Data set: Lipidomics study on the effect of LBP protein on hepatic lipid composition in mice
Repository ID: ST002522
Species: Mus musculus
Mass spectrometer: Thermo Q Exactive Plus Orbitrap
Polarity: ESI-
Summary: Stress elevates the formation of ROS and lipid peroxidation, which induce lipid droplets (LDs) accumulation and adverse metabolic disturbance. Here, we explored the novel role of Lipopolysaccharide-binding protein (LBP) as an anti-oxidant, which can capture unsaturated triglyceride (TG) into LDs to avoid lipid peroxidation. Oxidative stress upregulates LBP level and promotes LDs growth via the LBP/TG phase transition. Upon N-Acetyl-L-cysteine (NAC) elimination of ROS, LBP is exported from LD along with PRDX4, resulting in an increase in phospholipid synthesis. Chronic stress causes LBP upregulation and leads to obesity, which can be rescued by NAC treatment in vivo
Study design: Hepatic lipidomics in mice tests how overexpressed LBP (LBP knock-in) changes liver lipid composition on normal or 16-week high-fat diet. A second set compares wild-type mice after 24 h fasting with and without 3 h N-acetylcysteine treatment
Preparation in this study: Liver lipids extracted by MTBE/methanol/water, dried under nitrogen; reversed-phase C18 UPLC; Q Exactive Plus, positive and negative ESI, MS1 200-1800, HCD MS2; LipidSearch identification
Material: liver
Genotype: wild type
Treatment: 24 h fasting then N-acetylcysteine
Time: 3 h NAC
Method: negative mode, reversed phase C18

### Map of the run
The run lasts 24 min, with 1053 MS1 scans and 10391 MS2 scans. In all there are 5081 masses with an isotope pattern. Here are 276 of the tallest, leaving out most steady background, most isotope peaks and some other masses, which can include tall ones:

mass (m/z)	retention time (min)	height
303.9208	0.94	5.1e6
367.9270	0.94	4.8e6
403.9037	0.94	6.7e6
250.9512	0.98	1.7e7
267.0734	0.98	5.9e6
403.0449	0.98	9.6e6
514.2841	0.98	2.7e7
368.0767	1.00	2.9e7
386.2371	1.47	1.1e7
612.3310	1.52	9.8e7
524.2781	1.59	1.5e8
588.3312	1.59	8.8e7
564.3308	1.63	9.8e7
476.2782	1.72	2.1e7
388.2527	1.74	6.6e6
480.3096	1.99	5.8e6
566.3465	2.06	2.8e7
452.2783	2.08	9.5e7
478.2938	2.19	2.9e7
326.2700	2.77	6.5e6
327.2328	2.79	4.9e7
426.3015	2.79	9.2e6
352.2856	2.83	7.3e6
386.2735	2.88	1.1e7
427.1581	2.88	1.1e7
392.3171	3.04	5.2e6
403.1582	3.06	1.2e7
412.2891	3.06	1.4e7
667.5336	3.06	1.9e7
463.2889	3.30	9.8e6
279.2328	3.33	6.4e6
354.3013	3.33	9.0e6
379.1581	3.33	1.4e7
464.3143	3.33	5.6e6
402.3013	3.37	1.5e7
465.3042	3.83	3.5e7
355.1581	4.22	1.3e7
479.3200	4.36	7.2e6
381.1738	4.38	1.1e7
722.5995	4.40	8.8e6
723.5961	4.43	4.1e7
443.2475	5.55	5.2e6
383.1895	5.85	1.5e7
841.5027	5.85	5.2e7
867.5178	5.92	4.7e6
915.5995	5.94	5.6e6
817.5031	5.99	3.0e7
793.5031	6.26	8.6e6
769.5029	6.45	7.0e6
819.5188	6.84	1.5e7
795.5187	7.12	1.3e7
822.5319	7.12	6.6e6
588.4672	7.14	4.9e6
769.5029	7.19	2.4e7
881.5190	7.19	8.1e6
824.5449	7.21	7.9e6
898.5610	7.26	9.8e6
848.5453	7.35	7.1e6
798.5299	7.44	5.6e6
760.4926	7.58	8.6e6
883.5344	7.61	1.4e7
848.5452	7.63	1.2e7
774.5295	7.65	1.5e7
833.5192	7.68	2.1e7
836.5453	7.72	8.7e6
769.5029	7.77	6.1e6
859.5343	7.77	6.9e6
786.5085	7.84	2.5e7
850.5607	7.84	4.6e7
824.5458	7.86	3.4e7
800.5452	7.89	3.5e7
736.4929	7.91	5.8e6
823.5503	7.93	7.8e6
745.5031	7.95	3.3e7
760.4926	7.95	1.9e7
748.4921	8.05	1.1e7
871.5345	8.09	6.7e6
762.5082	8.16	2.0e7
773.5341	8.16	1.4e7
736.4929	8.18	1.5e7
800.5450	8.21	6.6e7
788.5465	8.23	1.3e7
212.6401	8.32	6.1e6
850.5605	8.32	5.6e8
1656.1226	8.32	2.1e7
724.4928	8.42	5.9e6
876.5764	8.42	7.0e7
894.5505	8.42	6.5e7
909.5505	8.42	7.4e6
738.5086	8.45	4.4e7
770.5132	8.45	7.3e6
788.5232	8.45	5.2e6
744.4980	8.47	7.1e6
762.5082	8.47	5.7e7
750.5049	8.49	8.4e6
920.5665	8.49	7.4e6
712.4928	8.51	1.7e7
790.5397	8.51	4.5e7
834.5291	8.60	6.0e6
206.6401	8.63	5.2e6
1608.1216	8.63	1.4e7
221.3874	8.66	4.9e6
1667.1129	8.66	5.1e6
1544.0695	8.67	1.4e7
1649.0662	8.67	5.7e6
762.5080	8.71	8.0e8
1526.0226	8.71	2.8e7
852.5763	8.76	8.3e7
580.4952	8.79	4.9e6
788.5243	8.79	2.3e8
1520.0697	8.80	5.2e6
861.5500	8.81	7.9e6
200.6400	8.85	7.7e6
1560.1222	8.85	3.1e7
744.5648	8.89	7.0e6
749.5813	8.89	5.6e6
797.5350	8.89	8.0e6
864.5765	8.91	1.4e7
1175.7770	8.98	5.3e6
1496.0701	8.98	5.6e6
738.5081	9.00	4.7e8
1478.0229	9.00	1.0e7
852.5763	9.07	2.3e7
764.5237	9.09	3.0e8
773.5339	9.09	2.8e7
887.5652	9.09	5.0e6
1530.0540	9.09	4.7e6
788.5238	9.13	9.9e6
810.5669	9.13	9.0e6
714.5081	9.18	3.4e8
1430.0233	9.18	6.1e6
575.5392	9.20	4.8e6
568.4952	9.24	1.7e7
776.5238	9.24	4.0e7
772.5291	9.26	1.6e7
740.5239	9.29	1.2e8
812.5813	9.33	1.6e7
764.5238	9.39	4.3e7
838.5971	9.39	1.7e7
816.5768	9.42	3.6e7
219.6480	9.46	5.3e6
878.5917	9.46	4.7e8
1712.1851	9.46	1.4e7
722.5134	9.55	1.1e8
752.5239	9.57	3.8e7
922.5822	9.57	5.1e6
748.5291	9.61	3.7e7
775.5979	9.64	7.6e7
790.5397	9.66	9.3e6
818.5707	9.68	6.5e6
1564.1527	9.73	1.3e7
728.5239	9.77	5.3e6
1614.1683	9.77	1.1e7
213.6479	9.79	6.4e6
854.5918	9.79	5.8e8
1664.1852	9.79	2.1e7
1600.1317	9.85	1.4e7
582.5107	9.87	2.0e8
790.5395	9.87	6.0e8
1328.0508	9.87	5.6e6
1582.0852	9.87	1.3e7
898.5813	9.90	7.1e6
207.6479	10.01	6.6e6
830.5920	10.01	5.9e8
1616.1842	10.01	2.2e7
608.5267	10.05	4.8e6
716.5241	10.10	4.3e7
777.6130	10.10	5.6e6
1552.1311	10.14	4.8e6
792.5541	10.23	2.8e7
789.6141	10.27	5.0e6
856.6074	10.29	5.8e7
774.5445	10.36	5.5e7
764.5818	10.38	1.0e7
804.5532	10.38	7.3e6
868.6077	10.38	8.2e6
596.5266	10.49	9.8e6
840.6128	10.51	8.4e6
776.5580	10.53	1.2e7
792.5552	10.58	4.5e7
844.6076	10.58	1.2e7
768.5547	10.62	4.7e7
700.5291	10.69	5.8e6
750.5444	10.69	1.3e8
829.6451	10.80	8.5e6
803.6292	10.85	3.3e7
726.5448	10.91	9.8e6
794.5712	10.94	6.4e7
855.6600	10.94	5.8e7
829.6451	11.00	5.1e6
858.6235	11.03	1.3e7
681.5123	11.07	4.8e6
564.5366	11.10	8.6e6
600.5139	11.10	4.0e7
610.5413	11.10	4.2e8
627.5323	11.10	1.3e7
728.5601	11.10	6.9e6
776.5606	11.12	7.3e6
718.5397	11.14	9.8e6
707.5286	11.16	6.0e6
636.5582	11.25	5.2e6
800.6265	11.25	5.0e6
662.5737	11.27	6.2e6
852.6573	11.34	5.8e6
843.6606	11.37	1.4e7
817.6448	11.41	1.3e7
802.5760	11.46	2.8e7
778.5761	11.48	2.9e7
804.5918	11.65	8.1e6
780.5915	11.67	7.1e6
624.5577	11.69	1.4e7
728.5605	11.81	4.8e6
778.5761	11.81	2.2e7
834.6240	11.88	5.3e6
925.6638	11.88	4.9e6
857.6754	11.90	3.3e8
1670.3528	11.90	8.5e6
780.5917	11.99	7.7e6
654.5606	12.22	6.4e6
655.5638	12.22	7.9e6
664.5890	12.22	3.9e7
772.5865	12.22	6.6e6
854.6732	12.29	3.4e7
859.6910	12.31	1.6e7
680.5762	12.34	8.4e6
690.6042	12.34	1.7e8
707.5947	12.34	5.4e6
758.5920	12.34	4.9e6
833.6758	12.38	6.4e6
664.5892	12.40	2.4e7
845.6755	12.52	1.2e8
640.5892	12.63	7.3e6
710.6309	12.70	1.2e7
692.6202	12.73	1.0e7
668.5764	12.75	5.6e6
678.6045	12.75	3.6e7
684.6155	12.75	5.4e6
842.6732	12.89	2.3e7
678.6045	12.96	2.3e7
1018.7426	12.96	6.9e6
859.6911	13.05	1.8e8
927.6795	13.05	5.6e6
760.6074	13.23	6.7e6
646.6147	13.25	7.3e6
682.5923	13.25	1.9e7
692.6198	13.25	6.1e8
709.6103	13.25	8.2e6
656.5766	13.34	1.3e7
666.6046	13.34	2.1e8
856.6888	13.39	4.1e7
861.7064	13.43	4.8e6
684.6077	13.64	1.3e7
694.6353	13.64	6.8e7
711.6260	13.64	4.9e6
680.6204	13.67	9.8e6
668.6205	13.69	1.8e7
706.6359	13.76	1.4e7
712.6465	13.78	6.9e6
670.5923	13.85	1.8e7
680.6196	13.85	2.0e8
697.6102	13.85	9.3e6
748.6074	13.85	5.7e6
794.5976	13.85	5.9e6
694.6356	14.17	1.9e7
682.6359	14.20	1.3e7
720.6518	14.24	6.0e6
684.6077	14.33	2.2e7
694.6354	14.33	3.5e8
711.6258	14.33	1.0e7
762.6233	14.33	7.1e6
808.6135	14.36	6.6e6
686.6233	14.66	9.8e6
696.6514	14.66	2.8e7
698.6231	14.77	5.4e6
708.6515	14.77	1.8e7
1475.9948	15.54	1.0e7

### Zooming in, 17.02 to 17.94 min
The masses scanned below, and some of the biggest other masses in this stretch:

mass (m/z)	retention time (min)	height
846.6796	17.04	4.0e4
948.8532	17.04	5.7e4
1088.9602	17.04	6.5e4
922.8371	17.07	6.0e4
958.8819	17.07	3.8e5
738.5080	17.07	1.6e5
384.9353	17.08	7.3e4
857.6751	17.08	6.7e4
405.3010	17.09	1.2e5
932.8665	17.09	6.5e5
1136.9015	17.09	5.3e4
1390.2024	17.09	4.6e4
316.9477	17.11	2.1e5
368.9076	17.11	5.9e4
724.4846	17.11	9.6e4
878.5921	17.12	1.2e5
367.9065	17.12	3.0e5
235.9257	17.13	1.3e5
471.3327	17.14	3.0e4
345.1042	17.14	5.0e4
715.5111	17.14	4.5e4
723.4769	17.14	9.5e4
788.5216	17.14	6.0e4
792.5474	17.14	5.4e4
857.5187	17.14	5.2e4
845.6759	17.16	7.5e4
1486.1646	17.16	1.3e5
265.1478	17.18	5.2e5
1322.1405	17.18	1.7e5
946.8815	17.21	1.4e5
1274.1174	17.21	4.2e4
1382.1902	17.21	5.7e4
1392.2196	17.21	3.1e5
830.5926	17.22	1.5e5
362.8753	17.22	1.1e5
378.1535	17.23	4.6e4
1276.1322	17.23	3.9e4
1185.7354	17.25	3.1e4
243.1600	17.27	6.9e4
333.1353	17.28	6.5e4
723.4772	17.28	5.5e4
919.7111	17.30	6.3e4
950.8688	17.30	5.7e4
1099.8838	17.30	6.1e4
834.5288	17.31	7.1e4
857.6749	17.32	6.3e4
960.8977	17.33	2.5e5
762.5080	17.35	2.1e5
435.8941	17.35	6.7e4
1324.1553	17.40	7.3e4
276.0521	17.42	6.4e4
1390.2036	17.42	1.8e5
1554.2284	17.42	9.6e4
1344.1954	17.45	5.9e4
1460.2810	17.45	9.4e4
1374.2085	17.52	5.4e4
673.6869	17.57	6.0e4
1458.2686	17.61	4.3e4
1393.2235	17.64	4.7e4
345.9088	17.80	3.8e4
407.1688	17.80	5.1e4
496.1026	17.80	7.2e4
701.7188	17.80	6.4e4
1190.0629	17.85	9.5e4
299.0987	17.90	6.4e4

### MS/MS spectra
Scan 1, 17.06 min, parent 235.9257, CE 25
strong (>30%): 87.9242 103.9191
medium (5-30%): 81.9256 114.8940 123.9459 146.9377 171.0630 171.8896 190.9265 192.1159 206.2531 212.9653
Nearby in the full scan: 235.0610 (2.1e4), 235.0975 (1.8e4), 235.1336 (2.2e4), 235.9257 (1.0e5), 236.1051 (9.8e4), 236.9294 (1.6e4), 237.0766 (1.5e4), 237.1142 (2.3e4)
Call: Likely inorganic or metal-containing ion. Confidence 0.80. The spectrum may be mixed.

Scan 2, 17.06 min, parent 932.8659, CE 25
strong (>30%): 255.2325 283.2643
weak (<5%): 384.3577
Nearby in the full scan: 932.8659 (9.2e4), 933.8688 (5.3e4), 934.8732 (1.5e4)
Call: Tentative composition C59H114NO6-. Confidence 0.84. Likely class: Fatty Acyls.
Peak formulas, by exact mass:
- 255.2325 C16H31O2-
- 283.2643 C18H35O2-

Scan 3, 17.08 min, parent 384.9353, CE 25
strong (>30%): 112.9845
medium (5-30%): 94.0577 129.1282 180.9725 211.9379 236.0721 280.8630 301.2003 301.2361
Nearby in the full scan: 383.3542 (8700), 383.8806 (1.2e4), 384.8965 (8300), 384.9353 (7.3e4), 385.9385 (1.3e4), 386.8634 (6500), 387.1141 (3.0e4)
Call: Likely inorganic or metal-containing ion. Confidence 0.80.

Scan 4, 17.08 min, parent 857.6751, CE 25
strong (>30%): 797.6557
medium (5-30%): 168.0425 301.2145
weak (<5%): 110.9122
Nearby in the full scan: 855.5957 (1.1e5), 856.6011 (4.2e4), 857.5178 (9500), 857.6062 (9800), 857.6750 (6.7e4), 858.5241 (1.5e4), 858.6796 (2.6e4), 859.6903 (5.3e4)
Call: sphingomyelin; SM 42:2;O2; C47H93N2O6P; [M+HCOO]-. Sum composition; the individual chains are not resolved.
Peak formulas, by exact mass:
- 168.0425 C4H11NO4P-
- 797.6557 C46H90N2O6P- (loss of C2H4O2)

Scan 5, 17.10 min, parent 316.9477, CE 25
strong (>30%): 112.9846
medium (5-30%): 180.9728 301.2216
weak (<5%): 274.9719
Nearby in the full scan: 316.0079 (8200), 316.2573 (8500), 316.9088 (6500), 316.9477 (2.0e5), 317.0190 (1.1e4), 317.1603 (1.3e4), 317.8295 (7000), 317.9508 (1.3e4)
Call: Likely inorganic or metal-containing ion. This scan alone may not settle the call. Confidence 0.78.

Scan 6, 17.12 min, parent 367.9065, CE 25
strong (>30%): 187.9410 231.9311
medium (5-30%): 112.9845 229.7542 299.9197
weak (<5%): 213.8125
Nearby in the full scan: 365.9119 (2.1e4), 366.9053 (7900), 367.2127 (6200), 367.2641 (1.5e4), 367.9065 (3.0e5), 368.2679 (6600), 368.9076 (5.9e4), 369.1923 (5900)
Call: Likely inorganic or metal-containing ion. Confidence 0.80.

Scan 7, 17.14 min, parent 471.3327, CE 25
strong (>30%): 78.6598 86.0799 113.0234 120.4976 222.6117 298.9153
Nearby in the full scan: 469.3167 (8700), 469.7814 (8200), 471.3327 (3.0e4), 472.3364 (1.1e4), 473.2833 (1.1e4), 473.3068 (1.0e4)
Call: The ion is C26H47O7-. This scan alone may not settle the call. Some main peaks are unassigned, so the spectrum may be mixed.

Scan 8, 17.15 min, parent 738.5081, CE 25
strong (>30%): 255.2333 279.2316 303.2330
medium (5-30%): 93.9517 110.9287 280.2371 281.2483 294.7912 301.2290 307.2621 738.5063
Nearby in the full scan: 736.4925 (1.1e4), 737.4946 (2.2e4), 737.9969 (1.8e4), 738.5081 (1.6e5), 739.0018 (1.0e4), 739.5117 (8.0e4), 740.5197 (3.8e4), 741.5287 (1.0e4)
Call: Likely formula C41H74NO8P ([M-H]-, ion C41H73NO8P-). Confidence 0.95.
Peak formulas, by exact mass:
- 255.2333 C16H31O2-
- 281.2483 C18H33O2-
- 303.2330 C20H31O2-
- 738.5063 C41H73NO8P- precursor

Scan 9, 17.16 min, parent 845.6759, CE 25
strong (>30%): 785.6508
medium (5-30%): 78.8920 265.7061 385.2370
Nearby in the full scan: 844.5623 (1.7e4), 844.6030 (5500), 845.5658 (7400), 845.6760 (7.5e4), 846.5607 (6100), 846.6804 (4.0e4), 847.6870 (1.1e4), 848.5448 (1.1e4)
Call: The ion is C47H94N2O8P-.

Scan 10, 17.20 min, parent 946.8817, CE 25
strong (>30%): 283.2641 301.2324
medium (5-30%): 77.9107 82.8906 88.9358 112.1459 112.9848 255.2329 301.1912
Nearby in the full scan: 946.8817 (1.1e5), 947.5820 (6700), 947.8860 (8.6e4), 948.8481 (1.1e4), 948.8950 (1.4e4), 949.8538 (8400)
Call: Tentative composition C60H116NO6-. Confidence 0.78. Likely class: Fatty Acyls.
Ranked candidates for C60H117NO6 [M-H]-:
- 0.43 2-[bis(2-octadecanoyloxyethyl)amino]ethyl octadecanoate, CCCCCCCCCCCCCCCCCC(=O)OCCN(CCOC(=O)CCCCCCCCCCCCCCCCC)CCOC(=O)CCCCCCCCCCCCCCCCC
- 0.57 something else
Peak formulas, by exact mass:
- 255.2329 C16H31O2-
- 283.2641 C18H35O2-

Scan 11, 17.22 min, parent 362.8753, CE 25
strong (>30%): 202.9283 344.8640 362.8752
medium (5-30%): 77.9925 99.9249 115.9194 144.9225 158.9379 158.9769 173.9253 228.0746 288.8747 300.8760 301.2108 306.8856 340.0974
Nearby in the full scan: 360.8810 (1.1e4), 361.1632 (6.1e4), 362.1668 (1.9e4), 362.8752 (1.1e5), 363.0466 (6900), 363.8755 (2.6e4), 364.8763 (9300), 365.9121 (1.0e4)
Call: Likely inorganic or metal-containing ion. Confidence 0.80.

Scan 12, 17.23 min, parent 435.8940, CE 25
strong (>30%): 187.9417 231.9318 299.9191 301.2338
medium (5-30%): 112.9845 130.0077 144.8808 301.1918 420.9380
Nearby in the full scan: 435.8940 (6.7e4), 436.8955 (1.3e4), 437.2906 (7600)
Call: Likely inorganic or metal-containing ion. Confidence 0.80.

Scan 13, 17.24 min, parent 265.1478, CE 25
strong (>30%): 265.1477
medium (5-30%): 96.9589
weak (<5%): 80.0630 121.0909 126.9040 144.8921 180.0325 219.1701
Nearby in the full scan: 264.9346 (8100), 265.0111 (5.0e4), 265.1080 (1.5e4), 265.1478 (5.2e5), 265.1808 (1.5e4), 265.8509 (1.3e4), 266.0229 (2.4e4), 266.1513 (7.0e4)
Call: Tentative composition C12H25O4S-. This scan alone may not settle the call.

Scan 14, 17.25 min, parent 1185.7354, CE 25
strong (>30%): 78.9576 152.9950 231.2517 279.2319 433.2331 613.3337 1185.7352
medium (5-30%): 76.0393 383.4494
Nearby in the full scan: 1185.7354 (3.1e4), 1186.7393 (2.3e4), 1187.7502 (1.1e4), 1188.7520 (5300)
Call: Tentative composition C63H111O16P2-. This scan alone may not settle the call.

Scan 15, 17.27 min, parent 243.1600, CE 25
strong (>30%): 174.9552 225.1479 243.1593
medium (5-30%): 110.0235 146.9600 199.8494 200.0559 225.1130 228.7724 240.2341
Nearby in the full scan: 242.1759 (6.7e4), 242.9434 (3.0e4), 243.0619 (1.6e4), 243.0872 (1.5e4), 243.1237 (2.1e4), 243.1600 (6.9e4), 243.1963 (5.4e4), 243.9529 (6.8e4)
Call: Tentative composition C13H23O4-. The spectrum may be mixed.

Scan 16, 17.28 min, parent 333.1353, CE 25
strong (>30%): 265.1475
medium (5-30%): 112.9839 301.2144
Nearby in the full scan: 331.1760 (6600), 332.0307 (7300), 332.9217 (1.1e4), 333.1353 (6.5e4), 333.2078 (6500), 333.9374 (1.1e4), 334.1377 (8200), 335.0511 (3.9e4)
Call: Likely Dodecyl sulfate, CCCCCCCCCCCCOS(=O)(=O)O or a close isomer (C12H26O4S, [M-H+HCOONa]-). Another ion of the same compound would help confirm this. Confidence 0.70.
Peak formulas, by exact mass:
- 265.1475 C12H25O4S- (loss of CHNaO2)

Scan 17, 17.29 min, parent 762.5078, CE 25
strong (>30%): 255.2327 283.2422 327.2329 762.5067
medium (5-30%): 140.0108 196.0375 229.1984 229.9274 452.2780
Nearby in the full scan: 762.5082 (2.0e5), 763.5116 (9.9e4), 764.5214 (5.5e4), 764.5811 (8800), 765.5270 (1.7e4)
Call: phosphatidylethanolamine; PE 16:0_22:6; C43H74NO8P; [M-H]-. Double-bond positions are not determined.
Peak formulas, by exact mass:
- 140.0108 C2H7NO4P-
- 196.0375 C5H11NO5P-
- 255.2327 C16H31O2-
- 283.2422 C21H31-
- 327.2329 C22H31O2-
- 452.2780 C21H43NO7P-
- 762.5067 C43H73NO8P- precursor

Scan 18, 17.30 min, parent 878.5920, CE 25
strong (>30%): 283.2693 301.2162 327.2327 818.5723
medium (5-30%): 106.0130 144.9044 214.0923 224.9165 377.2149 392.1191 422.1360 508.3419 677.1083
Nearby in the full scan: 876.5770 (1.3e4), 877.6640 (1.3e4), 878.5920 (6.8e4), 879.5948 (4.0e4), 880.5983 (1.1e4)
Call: Likely formula C48H84NO8P ([M+HCOO]-, ion C49H85NO10P-). Confidence 0.96. Likely class: Glycerophospholipids.
Peak formulas, by exact mass:
- 214.0923 C6H16NO7-
- 301.2162 C20H29O2-
- 327.2327 C22H31O2-
- 377.2149 C28H27N-•
- 422.1360 C20H25NO7P-

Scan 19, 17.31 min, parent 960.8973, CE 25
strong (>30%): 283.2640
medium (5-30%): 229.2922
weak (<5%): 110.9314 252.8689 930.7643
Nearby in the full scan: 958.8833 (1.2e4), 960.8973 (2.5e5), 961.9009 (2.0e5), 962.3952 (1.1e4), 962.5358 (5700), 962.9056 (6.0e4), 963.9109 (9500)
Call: Tentative composition C61H118NO6-. Confidence 0.84.
Peak formulas, by exact mass:
- 283.2640 C18H35O2-

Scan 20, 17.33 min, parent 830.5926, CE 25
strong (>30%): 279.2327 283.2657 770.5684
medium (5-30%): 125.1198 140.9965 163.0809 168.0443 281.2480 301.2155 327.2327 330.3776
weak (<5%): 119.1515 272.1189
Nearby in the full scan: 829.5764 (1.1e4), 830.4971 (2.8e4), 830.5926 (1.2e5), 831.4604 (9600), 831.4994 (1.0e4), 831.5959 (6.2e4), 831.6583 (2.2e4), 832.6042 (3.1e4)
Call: The fragments point to phosphatidylcholine: PC 18:0_18:2, C44H84NO8P, [M+HCOO]-.
Peak formulas, by exact mass:
- 140.9965 C2H6O5P-
- 279.2327 C18H31O2-
- 281.2480 C18H33O2-
- 327.2327 C22H31O2-
- 770.5684 C43H81NO8P- (loss of C2H4O2)

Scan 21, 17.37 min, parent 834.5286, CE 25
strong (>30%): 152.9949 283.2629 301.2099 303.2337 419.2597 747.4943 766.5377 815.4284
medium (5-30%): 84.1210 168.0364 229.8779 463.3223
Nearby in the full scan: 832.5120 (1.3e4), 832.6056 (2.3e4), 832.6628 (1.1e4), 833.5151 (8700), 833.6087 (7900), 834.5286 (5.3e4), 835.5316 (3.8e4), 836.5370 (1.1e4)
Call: Tentative composition C46H77NO10P-. Confidence 0.65.
Peak formulas, by exact mass:
- 152.9949 C3H6O5P-
- 419.2597 C28H35O3-
- 463.3223 C31H43O3-
- 747.4943 C43H72O8P- (loss of C3H5NO2)

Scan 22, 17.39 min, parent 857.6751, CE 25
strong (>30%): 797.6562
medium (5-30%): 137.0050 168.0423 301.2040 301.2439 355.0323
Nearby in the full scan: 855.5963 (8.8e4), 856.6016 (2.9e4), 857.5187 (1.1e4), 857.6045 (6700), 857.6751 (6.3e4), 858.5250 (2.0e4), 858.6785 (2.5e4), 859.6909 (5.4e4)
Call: Lipid: SM 42:2;O2 (C47H93N2O6P, [M+HCOO]-).
Peak formulas, by exact mass:
- 168.0423 C4H11NO4P-

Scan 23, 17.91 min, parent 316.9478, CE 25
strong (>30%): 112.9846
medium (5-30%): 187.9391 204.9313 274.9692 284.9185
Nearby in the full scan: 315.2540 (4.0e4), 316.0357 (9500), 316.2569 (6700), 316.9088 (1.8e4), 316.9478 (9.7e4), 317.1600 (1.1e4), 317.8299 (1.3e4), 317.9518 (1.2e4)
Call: Likely inorganic or metal-containing ion. Confidence 0.65.

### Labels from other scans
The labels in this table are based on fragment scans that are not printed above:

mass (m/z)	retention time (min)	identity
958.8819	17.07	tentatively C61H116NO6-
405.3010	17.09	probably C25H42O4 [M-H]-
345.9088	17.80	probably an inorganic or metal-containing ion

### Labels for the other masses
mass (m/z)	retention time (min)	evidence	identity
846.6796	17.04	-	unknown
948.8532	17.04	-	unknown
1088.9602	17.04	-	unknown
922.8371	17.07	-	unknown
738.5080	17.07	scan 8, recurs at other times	probably C41H74NO8P [M-H]- (perhaps background, or a peak's tail)
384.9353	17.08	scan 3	probably an inorganic or metal-containing ion
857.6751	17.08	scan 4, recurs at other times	SM 42:2;O2, C47H93N2O6P [M+HCOO]- (perhaps background, or a peak's tail)
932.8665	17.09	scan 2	tentatively C59H114NO6-
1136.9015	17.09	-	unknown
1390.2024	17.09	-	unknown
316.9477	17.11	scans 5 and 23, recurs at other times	probably an inorganic or metal-containing ion (perhaps background, or a peak's tail)
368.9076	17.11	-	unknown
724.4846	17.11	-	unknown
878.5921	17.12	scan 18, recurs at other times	probably C48H84NO8P [M+HCOO]- (perhaps background, or a peak's tail)
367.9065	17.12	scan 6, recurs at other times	probably an inorganic or metal-containing ion (perhaps background, or a peak's tail)
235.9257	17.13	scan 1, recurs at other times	probably an inorganic or metal-containing ion (perhaps background, or a peak's tail)
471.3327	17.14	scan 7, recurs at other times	probably C26H47O7- (the spectrum may be mixed) (perhaps background, or a peak's tail)
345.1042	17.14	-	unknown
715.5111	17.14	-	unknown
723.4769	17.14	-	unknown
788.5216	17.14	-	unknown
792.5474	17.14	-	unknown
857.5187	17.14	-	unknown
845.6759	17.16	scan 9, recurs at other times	probably C47H94N2O8P- (perhaps background, or a peak's tail)
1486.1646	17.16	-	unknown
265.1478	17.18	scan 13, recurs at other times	tentatively C12H25O4S- (perhaps background, or a peak's tail)
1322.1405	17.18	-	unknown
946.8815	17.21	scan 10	tentatively C60H116NO6-
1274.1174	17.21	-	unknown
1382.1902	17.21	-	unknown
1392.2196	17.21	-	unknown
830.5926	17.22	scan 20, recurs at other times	PC 18:0_18:2, C44H84NO8P [M+HCOO]- (perhaps background, or a peak's tail)
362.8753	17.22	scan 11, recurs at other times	probably an inorganic or metal-containing ion (perhaps background, or a peak's tail)
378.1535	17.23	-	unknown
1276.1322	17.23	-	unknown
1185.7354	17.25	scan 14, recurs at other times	tentatively C63H111O16P2- (perhaps background, or a peak's tail)
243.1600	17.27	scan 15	tentatively C13H23O4- (the spectrum may be mixed)
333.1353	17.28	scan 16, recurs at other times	likely Dodecyl sulfate or an isomer, C12H26O4S [M-H+HCOONa]-, usually a lab contaminant (perhaps background, or a peak's tail)
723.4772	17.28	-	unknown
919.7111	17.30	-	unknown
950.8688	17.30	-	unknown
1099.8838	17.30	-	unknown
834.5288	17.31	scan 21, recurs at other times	tentatively C46H77NO10P- (perhaps background, or a peak's tail)
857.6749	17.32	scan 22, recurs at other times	SM 42:2;O2, C47H93N2O6P [M+HCOO]- (perhaps background, or a peak's tail)
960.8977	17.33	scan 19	tentatively C61H118NO6-
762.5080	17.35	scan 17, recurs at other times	PE 16:0_22:6, C43H74NO8P [M-H]- (perhaps background, or a peak's tail)
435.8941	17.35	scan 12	probably an inorganic or metal-containing ion
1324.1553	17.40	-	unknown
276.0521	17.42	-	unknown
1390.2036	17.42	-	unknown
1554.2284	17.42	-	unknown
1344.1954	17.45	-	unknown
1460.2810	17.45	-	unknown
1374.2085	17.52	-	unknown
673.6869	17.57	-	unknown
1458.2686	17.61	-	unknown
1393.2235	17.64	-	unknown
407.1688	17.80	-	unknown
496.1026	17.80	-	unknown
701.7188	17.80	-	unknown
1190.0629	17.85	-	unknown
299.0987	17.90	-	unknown